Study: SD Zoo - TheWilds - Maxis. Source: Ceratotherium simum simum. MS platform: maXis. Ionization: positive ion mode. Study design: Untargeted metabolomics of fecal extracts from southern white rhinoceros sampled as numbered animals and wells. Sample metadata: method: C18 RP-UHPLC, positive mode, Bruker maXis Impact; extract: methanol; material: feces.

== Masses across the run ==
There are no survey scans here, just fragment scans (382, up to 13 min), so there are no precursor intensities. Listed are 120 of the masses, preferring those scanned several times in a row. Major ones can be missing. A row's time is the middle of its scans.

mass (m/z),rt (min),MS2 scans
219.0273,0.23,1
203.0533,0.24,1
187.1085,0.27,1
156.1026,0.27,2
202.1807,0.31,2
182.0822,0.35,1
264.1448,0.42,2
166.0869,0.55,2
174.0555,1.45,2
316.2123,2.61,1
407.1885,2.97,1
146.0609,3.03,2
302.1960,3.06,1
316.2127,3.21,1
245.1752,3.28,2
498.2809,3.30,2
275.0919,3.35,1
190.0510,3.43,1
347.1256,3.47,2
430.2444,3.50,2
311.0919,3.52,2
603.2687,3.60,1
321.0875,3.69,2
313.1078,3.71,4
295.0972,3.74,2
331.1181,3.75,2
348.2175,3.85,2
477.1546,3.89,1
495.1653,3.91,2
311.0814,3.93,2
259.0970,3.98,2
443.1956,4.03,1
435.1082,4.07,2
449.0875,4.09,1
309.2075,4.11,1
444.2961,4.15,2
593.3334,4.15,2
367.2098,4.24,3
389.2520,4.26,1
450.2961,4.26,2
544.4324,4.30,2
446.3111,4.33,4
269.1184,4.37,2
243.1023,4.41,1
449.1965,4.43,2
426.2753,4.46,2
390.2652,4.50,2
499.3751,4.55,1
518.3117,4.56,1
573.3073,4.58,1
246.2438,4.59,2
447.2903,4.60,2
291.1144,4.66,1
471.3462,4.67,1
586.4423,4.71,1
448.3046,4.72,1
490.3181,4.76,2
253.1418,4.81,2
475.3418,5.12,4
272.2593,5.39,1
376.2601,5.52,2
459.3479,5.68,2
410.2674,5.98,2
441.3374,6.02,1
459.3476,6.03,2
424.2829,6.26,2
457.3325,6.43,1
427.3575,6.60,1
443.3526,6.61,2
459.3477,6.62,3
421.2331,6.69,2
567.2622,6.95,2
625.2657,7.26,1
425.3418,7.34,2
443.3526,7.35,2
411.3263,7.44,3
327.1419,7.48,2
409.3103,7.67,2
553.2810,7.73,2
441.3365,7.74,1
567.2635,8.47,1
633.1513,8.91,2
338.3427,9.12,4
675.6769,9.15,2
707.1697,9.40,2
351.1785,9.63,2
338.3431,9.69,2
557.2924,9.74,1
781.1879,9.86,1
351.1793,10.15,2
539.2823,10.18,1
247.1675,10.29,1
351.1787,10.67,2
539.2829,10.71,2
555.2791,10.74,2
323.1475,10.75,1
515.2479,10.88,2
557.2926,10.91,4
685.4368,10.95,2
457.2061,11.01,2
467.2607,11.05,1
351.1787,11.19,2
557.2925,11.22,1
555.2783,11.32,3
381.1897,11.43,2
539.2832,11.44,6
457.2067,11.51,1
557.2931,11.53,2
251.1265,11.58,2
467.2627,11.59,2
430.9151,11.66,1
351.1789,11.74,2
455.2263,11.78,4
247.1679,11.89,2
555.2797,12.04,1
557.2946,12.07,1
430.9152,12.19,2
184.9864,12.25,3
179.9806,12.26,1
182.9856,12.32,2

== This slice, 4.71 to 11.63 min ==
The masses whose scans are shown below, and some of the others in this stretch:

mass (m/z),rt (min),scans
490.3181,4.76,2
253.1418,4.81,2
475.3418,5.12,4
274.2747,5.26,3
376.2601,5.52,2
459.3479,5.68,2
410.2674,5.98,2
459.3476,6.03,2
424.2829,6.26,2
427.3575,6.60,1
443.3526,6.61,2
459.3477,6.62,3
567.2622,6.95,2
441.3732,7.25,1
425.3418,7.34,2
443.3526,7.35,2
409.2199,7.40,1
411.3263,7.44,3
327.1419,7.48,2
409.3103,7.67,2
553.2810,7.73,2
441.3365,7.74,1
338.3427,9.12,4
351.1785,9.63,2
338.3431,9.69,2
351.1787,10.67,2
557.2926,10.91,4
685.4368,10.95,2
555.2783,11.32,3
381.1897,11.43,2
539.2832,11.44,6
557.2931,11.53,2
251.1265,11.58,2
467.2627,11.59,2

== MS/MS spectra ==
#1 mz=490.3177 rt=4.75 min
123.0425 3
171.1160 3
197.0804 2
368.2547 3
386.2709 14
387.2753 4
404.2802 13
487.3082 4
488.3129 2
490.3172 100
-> Best ion formula, uncertain: C28H44NO6+. This scan alone may not settle the call. (p = 0.80)

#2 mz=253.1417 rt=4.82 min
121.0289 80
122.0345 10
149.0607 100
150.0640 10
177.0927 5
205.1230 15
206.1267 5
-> The ion is C12H22NaO4+. This ion alone may not settle the call.

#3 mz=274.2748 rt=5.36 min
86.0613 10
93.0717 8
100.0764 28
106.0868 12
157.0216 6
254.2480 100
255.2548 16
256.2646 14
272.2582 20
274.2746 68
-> Losses from the precursor: H2O to 256.2646. Assigned product ions: 256.2646 C16H34NO+, 106.0868 C4H12NO2+, 100.0764 C5H10NO+, 86.0613 C4H8NO+. The ion is C16H36NO2+.

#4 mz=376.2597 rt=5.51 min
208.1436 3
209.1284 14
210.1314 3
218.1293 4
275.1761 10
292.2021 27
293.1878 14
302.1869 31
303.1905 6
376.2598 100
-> [M+H]+ of C21H33N3O3, probably CC(C)(C)C(=O)Nc1cc(NC(=O)C(C)(C)C)cc(NC(=O)C(C)(C)C)c1. (p = 0.70). Class: Benzene and substituted derivatives.
Candidates for C21H33N3O3 [M+H]+, with the chance of each:
- CC(C)(C)C(=O)Nc1cc(NC(=O)C(C)(C)C)cc(NC(=O)C(C)(C)C)c1, p=70%
- something else, p=30%

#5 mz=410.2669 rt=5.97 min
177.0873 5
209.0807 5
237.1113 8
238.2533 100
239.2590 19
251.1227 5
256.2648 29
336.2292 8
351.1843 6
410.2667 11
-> Fragments: 256.2648 C16H34NO+, 238.2533 C16H32N+. Likely the lipid LPE O-14:1 (C19H40NO6P, [M+H]+). (p = 0.90)

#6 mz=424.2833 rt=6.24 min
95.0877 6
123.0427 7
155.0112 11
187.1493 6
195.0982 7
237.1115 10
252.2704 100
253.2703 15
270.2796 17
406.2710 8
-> Fragment formulas: 270.2796 C17H36NO+, 252.2704 C17H34N+. Likely formula C20H42NO6P ([M+H]+, ion C20H43NO6P+). (p = 0.84) Class: Glycerophospholipids.

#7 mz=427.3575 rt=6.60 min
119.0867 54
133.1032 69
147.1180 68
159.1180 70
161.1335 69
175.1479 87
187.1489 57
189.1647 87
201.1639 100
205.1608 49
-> Assigned product ions: 201.1639 C15H21+, 189.1647 C14H21+, 175.1479 C13H19+, 161.1335 C12H17+, 159.1180 C12H15+, 133.1032 C10H13+. The ion is C29H47O2+. (p = 1.00)

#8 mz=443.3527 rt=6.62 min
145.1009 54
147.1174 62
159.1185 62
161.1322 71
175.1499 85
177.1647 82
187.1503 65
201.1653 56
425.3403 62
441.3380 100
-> Fragments: 177.1647 C13H21+, 175.1499 C13H19+. The ion is C29H47O3+. (p = 0.98).
Candidates for C29H46O3 [M+H]+, with the chance of each:
- CC1(C)CCC2C(=O)CC3(C)C(=CCC4C5(C)CCC(O)C(C)(CO)C5CCC43C)C2C1 (in silico), p=9%
- CC1(C=O)CCC2(C)CCC3(C)C(=CCC4C5(C)CCC(O)C(C)(O)C5CCC43C)C2C1, p=7%
- 2alpha,3beta,23-trihydroxy-12,17-dien-28-norursane, CC1CCC2=C(C3=CCC4C5(C)CC(O)C(O)C(C)(CO)C5CCC4(C)C3(C)CC2)C1C, p=4%
- something else, p=80%

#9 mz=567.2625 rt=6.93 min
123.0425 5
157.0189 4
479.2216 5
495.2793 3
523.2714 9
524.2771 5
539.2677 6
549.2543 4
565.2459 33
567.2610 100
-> Losses from the precursor: H2O to 549.2543, CO to 539.2677. No formula scored well. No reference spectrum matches.

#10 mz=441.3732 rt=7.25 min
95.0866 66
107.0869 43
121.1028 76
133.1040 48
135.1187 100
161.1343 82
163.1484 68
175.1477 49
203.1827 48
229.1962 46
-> Fragments: 161.1343 C12H17+, 135.1187 C10H15+, 121.1028 C9H13+. Formula C30H48O2, ion [M+H]+. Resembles Soyaspongenol C (CC1(C)C=CC2(C)CCC3(C)C(=CCC4C5(C)CCC(O)C(C)(CO)C5CCC43C)C2C1) but not peak for peak; possibly an isomer. Belongs to Lipids and lipid-like molecules / Prenol lipids.

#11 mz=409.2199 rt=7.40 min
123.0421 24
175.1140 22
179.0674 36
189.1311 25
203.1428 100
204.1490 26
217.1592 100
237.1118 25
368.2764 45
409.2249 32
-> Best ion formula, uncertain: C20H34NaO7+. The call may need more than this one scan. (p = 0.55)

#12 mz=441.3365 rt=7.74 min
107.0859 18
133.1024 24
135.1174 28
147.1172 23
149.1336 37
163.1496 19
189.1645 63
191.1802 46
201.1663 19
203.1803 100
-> Assigned ions: 203.1803 C15H23+, 189.1645 C14H21+. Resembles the [M+H-H2O]+ spectrum of Oleanolic acid (CC1(C)CCC2(C(=O)O)CCC3(C)C(=CCC4C5(C)CCC(O)C(C)(C)C5CCC43C)C2C1, m/z 439.3571); the precursor differs by +O -CH2. That gives C29H45O3+. The scaffold is a hypothesis.

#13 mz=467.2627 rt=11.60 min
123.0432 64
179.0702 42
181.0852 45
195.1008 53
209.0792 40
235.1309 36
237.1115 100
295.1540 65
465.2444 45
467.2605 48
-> Formula candidates: C23H40NaO8+ 0.13. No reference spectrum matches.

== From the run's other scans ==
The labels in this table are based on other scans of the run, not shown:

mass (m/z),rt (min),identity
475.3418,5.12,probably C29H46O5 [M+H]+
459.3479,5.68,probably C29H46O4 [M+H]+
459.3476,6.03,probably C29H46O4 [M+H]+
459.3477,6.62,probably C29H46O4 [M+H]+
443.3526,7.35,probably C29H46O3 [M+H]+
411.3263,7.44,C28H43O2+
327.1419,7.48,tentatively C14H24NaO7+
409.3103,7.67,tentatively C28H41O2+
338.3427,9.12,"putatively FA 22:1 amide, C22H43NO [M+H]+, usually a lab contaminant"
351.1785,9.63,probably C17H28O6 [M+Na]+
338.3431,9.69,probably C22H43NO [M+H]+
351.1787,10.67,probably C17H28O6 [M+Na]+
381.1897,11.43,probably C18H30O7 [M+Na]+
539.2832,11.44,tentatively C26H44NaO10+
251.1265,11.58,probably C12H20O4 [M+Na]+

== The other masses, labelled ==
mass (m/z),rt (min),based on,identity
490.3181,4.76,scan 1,tentatively C28H44NO6+
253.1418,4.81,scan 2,probably C12H22NaO4+
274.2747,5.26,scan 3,probably C16H36NO2+
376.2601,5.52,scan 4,"likely CC(C)(C)C(=O)Nc1cc(NC(=O)C(C)(C)C)cc(NC(=O)C(C)(C)C)c1, C21H33N3O3 [M+H]+, usually a lab contaminant"
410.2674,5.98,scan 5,"likely LPE O-14:1, C19H40NO6P [M+H]+"
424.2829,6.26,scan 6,probably C20H42NO6P [M+H]+
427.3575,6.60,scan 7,C29H47O2+
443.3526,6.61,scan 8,C29H47O3+
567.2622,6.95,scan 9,no label
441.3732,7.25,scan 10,"tentatively Soyaspongenol C or an isomer, C30H48O2 [M+H]+"
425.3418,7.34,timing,probably [M+H-H2O]+ of the molecule that gives 443.3526 (C29H46O3)
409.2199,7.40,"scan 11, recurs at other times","tentatively C20H34NaO7+ (perhaps background, or a peak's tail)"
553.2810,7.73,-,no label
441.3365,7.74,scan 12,C29H45O3+
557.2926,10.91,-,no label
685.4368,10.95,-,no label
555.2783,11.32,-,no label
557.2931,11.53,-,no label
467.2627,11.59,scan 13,no label

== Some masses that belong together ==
- At 7.35 min, 2 masses probably come from one molecule, C29H46O3: 443.3526 [M+H]+ and 425.3418 [M+H-H2O]+.